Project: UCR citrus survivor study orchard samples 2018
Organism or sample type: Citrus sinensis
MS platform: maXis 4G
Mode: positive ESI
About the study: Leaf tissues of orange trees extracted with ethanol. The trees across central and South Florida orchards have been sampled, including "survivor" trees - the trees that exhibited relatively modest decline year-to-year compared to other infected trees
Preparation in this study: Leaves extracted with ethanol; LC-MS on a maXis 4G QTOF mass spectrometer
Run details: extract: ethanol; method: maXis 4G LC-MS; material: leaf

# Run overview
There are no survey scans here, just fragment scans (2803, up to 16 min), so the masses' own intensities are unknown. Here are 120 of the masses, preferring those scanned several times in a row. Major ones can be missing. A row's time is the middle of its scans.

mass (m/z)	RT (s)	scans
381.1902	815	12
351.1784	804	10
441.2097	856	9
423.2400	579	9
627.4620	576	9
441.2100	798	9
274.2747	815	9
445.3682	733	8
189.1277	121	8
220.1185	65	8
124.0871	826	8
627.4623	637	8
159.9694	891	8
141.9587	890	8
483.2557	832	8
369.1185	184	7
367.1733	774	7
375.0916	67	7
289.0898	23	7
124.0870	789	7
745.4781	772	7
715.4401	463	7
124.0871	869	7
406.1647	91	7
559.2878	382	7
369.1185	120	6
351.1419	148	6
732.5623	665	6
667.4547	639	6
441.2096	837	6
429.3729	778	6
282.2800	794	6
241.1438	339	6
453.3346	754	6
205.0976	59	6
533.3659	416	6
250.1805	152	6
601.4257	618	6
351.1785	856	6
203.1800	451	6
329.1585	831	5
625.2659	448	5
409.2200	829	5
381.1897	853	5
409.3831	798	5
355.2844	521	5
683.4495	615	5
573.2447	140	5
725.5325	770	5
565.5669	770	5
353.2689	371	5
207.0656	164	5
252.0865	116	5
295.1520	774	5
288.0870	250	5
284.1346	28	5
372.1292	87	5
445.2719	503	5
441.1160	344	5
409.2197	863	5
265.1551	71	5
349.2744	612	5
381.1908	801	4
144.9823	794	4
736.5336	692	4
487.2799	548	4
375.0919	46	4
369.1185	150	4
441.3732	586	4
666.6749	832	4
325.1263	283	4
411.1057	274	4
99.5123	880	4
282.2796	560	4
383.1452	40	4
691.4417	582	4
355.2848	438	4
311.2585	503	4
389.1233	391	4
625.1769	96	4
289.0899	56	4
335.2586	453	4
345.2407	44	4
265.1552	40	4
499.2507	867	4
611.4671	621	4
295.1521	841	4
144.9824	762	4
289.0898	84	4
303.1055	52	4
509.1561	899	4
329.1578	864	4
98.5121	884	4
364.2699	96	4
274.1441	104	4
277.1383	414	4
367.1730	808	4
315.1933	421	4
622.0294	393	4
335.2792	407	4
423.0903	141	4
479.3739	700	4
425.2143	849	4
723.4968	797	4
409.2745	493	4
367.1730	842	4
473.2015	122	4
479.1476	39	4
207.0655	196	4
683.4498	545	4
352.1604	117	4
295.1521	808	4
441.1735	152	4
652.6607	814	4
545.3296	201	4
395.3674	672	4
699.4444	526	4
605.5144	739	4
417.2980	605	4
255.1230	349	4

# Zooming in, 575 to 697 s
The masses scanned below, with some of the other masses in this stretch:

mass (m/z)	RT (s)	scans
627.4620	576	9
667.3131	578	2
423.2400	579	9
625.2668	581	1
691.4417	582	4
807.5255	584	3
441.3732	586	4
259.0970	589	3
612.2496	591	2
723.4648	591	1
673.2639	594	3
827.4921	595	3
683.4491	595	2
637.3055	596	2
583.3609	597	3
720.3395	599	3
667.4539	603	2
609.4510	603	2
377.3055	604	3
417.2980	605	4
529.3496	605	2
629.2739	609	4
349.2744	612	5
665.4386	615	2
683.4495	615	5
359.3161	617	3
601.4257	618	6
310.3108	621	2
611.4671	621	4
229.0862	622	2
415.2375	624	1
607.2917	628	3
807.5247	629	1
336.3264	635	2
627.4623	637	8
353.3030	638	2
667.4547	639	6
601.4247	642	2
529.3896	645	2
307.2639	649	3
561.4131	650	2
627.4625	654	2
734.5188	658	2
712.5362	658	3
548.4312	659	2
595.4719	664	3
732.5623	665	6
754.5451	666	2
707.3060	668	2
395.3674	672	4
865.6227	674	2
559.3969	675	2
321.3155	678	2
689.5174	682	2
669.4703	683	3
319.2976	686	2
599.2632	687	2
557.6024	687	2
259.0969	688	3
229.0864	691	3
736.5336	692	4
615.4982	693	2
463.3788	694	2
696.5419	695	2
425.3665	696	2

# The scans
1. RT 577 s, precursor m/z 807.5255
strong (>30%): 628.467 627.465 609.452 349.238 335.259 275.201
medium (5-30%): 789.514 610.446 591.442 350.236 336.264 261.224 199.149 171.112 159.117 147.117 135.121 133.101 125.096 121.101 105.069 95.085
Tentative composition C45H75O12+.
Peak assignments: 95.085: C7H11+ | 121.101: C9H13+ | 125.096: C8H13O+ | 133.101: C10H13+ | 147.117: C11H15+ | 159.117: C12H15+ | 199.149: C15H19+ | 275.201: C18H27O2+ | 335.259: C21H35O3+ | 349.238: C21H33O4+ | 609.452: C39H61O5+ | 610.446: C35H62O8+• | 789.514: C45H73O11+ loss of H2O

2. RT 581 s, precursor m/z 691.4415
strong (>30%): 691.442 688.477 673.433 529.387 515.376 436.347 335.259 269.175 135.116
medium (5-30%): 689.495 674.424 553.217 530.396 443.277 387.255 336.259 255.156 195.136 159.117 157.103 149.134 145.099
Tentative composition C39H63O10+. This scan alone may not settle the call.

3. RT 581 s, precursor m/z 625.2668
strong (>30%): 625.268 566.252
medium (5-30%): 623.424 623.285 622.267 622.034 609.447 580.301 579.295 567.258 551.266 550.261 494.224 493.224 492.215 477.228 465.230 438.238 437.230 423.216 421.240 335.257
Tentative composition C35H37N4O7+.
Peak assignments: 421.240: C28H29N4+ | 423.216: C26H31O5+ | 438.238: C25H32N3O4+ | 465.230: C29H29N4O2+ | 493.224: C30H29N4O3+ | 494.224: C34H28N3O+ | 551.266: C33H35N4O4+ loss of C2H2O3 | 566.252: C33H34N4O5+• | 625.268: precursor

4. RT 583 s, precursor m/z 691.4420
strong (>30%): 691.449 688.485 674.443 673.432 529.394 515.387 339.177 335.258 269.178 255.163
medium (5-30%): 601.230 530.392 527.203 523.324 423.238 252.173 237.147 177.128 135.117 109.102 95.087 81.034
Tentative composition C39H63O10+. This scan alone may not settle the call.

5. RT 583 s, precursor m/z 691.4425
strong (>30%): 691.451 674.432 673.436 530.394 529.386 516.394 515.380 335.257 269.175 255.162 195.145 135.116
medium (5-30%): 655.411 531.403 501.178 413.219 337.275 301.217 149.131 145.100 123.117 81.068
Tentative composition C39H63O10+. This scan alone may not settle the call.

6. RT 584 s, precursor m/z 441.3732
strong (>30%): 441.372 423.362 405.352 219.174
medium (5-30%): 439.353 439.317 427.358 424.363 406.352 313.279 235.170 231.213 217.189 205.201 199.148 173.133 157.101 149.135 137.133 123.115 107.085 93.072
Composition C30H49O2+; not identified further.

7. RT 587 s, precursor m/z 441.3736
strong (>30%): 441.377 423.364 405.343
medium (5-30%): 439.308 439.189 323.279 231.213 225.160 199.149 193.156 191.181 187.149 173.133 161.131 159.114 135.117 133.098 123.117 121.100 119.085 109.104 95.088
By mass alone: 173.133 C13H17+, 135.117 C10H15+, 123.117 C9H15+. Formula: undetermined. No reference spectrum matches.

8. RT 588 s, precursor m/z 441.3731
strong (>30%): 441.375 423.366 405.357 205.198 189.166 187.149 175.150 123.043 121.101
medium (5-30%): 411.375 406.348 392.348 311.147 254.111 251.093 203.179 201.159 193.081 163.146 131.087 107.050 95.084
Tentative composition C30H49O2+. Much of the strong signal is not assigned to this ion.

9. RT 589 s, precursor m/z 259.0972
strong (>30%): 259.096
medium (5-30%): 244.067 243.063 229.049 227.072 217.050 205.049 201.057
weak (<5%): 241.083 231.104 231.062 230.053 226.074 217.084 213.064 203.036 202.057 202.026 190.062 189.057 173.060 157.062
[M+H]+ of C15H14O4; probably Xanthoxyletin, COc1c2c(cc3oc(=O)ccc13)OC(C)(C)C=C2 or a near isomer. Class: Coumarins and derivatives.
Peak assignments: 173.060: C11H9O2+ loss of C4H6O2 | 205.049: C11H9O4+ loss of C4H6 | 217.050: C12H9O4+ loss of C3H6 | 229.049: C13H9O4+ loss of C2H6 | 259.096: precursor
Possible structures for C15H14O4 [M+H]+ (probability): 0.26 Xanthoxyletin, COc1c2c(cc3oc(=O)ccc13)OC(C)(C)C=C2 | 0.15 4-methoxy-8,8-dimethylpyrano[2,3-f]chromen-2-one, COc1cc(=O)oc2c3c(ccc12)OC(C)(C)C=C3 | 0.10 5-Methoxyseselin, COc1cc2c(c3oc(=O)ccc13)C=CC(C)(C)O2 | 0.10 Alloxanthoxyletin, COc1cc2oc(=O)ccc2c2c1C=CC(C)(C)O2 | 0.07 5-methoxy-2,2-dimethylpyrano[3,2-h]chromen-9-one, COc1cc2ccc(=O)oc2c2c1C=CC(C)(C)O2 | 0.32 other

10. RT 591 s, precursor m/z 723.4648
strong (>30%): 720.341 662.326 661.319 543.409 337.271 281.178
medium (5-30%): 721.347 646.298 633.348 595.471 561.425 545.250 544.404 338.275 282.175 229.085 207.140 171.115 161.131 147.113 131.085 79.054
By mass alone: 147.113 C6H15N2O2+, 131.085 C10H11+, 79.054 C6H7+. Formula: undetermined. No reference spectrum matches.

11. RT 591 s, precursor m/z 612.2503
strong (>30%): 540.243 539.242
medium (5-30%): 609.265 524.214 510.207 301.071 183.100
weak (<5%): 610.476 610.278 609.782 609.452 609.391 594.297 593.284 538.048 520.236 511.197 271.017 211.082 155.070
Tentative composition C25H42NO16+.

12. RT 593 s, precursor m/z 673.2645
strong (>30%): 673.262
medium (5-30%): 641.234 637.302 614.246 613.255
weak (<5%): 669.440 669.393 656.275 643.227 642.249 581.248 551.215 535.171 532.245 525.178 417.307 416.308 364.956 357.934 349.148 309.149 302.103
Tentative composition C36H42NaO11+. This scan alone may not settle the call.

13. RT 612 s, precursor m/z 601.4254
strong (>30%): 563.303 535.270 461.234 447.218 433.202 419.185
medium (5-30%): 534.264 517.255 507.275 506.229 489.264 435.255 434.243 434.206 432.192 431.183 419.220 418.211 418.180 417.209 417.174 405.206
Tentative composition C40H57O4+. This scan alone may not settle the call. Much of the strong signal is not assigned to this ion.

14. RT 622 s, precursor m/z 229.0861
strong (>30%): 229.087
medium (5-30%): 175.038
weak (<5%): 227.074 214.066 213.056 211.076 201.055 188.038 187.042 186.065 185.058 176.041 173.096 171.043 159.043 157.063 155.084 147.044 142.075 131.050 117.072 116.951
Tentative composition C14H13O3+. This spectrum alone may not be enough to confirm it.

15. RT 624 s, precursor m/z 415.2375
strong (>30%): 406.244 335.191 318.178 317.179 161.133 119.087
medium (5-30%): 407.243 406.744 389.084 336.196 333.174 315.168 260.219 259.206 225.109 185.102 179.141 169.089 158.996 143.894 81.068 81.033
By mass alone: 161.133 C12H17+, 81.033 C5H5O+. Formula: undetermined. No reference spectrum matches.

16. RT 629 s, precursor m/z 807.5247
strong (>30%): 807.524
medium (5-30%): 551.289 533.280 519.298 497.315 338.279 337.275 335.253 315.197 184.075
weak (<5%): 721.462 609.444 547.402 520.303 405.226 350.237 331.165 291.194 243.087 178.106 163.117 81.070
By mass alone: 81.070 C6H9+. Formula: undetermined. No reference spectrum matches.

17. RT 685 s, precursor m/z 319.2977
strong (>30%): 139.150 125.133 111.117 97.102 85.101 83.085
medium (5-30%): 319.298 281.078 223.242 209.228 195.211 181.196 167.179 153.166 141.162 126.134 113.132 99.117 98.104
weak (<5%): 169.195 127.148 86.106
By mass alone: 167.179 C12H23+, 125.133 C9H17+, 111.117 C8H15+, 99.117 C7H15+, 97.102 C7H13+, 85.101 C6H13+, 83.085 C6H11+. Tentative formulas, best first: C20H40NaO+, score 0.08. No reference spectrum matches.

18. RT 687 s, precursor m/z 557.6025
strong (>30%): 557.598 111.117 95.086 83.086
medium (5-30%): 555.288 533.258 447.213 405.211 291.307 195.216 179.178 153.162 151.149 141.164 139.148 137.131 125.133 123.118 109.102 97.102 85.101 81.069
Tentative composition C40H77+.
Peak assignments: 81.069: C6H9+ | 83.086: C6H11+ | 85.101: C6H13+ | 95.086: C7H11+ | 97.102: C7H13+ | 109.102: C8H13+ | 111.117: C8H15+ | 123.118: C9H15+ | 125.133: C9H17+ | 139.148: C10H19+ | 141.164: C10H21+ | 151.149: C11H19+ | 557.598: precursor

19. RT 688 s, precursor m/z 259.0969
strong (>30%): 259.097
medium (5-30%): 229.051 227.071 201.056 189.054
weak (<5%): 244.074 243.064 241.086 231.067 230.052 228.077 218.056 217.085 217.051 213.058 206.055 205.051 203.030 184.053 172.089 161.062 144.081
Composition C15H15O4+; not identified further. This scan alone may not settle the call.
Peak assignments: 189.054: C11H9O3+ loss of C4H6O | 227.071: C14H11O3+ loss of CH4O | 229.051: C13H9O4+ loss of C2H6 | 241.086: C15H13O3+ loss of H2O | 244.074: C14H12O4+• | 259.097: precursor
Possible structures for C15H14O4 [M+H]+ (probability): 0.13 4-methoxy-8,8-dimethylpyrano[2,3-f]chromen-2-one, COc1cc(=O)oc2c3c(ccc12)OC(C)(C)C=C3 | 0.10 Alloxanthoxyletin, COc1cc2oc(=O)ccc2c2c1C=CC(C)(C)O2 | 0.09 Xanthoxyletin, COc1c2c(cc3oc(=O)ccc13)OC(C)(C)C=C2 | 0.08 5-Methoxyseselin, COc1cc2c(c3oc(=O)ccc13)C=CC(C)(C)O2 | 0.04 5-methoxy-2,2-dimethylpyrano[3,2-h]chromen-9-one, COc1cc2ccc(=O)oc2c2c1C=CC(C)(C)O2 | 0.56 other

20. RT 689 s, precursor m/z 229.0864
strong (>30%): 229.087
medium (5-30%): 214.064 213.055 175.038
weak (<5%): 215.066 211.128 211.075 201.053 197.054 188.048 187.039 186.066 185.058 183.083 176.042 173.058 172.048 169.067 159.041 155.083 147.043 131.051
Tentative composition C14H13O3+. This spectrum alone may not be enough to confirm it.

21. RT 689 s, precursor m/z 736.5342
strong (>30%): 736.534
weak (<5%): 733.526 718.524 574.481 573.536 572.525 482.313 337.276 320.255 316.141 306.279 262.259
Tentative composition C40H75NNaO9+. This scan alone may not settle the call.
Peak assignments: 306.279: C20H36NO+ | 320.255: C18H35NNaO2+ | 337.276: C24H35N+• | 482.313: C26H44NO7+ | 572.525: C34H70NO5+ | 574.481: C34H65NNaO4+ | 718.524: C40H73NNaO8+ loss of H2O | 736.534: precursor

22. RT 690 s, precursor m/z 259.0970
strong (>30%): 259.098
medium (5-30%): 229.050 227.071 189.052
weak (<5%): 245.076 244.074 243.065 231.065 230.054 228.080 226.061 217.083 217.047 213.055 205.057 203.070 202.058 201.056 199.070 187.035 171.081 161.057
Composition C15H15O4+; not identified further. Class: Coumarins and derivatives.
Peak assignments: 171.081: C12H11O+ loss of C3H4O3 | 203.070: C12H11O3+ loss of C3H4O | 213.055: C13H9O3+ loss of C2H6O | 227.071: C14H11O3+ loss of CH4O | 229.050: C13H9O4+ loss of C2H6 | 231.065: C13H11O4+ loss of C2H4 | 243.065: C14H11O4+ loss of CH4 | 244.074: C14H12O4+• | 259.098: precursor
Possible structures for C15H14O4 [M+H]+ (probability): 0.14 4-methoxy-8,8-dimethylpyrano[2,3-f]chromen-2-one, COc1cc(=O)oc2c3c(ccc12)OC(C)(C)C=C3 | 0.11 Alloxanthoxyletin, COc1cc2oc(=O)ccc2c2c1C=CC(C)(C)O2 | 0.10 Xanthoxyletin, COc1c2c(cc3oc(=O)ccc13)OC(C)(C)C=C2 | 0.09 5-Methoxyseselin, COc1cc2c(c3oc(=O)ccc13)C=CC(C)(C)O2 | 0.04 5-methoxy-2,2-dimethylpyrano[3,2-h]chromen-9-one, COc1cc2ccc(=O)oc2c2c1C=CC(C)(C)O2 | 0.52 other

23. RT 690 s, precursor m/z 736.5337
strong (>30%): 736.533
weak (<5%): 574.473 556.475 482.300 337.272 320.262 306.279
Ion C40H75NNaO9+, likely [M+Na]+ of C40H75NO9; structure open. This scan alone may not settle the call.
Peak assignments: 306.279: C20H36NO+ | 337.272: C19H38NaO3+ | 736.533: precursor

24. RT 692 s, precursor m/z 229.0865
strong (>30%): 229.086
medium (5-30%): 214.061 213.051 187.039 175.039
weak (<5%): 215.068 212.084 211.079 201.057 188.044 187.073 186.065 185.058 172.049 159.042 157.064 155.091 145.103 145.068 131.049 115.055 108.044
Tentative composition C14H13O3+. Possibly formed in the source.

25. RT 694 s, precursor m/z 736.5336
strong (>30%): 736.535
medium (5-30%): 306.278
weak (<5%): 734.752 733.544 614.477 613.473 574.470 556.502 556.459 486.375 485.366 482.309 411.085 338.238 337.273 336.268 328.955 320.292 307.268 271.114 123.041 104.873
Tentative composition C40H75NNaO9+. This scan alone may not settle the call.
Peak assignments: 306.278: C18H37NNaO+ | 320.292: C19H39NNaO+ | 336.268: C24H34N+ | 337.273: C21H37O3+ | 482.309: C24H45NNaO7+ | 486.375: C25H53NNaO6+ | 556.459: C32H62NO6+ | 574.470: C32H64NO7+ | 613.473: C38H63NO5+• | 736.535: precursor

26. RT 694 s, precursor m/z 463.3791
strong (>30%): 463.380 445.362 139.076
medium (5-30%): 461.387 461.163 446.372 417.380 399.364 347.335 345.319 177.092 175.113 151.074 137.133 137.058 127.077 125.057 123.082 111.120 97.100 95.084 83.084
Composition C29H51O4+; not identified further. This scan alone may not settle the call.

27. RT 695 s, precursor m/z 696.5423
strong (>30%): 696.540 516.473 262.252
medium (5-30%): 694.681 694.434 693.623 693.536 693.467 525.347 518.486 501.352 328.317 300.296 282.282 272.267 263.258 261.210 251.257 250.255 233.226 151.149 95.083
Composition C40H74NO8+; not identified further.

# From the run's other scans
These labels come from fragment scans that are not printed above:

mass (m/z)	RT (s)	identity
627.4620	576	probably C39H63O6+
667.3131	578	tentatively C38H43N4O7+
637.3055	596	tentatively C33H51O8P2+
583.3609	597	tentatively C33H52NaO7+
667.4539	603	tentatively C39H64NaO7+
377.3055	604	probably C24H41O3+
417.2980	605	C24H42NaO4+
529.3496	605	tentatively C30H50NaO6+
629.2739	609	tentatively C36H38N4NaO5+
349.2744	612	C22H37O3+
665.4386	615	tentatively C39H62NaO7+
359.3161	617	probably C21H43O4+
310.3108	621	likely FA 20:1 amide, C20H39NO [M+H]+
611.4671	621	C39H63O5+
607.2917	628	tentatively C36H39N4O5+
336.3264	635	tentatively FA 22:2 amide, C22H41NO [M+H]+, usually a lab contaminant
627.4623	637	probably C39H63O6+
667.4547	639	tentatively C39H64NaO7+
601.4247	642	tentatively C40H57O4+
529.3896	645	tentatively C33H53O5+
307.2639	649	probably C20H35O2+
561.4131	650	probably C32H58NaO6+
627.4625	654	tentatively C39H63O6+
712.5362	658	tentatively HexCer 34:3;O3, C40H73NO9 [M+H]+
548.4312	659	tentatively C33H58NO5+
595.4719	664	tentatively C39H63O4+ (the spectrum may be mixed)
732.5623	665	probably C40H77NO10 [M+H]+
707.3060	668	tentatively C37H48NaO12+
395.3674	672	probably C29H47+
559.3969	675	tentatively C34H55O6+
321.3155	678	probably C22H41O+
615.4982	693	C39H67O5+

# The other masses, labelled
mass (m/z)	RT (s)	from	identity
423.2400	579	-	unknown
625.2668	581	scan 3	tentatively C35H37N4O7+
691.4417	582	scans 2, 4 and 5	tentatively C39H63O10+
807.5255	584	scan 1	tentatively C45H75O12+
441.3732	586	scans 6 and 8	probably C30H49O2+
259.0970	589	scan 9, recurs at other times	likely Xanthoxyletin or an isomer, C15H14O4 [M+H]+ (perhaps background, or a peak's tail)
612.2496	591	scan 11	tentatively C25H42NO16+
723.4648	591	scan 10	unknown
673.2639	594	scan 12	tentatively C36H42NaO11+
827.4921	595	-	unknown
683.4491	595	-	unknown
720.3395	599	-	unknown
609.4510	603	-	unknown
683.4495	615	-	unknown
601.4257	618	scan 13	tentatively C40H57O4+ (the spectrum may be mixed)
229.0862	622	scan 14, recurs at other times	tentatively C14H13O3+ (perhaps background, or a peak's tail)
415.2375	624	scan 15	unknown
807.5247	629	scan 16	unknown
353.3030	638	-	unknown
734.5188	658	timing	probably [M+Na]+ of the molecule that gives 712.5362 (tentatively HexCer 34:3;O3)
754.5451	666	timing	probably [M+Na]+ of the molecule that gives 732.5623 (C40H77NO10)
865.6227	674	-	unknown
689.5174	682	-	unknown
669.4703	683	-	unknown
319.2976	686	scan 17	unknown
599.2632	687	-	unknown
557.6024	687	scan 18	tentatively C40H77+
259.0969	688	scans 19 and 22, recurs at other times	probably C15H15O4+ (perhaps background, or a peak's tail)
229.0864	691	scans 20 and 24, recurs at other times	tentatively C14H13O3+ (perhaps background, or a peak's tail)
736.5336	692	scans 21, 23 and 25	probably C40H75NO9 [M+Na]+
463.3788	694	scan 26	probably C29H51O4+
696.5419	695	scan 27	probably C40H74NO8+
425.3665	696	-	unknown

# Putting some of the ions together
- At 658 s, 2 masses probably come from one molecule, tentatively HexCer 34:3;O3 (C40H73NO9): 712.5362 [M+H]+ and 734.5188 [M+Na]+.
- At 665 s, 2 masses probably come from one molecule, C40H77NO10: 732.5623 [M+H]+ and 754.5451 [M+Na]+.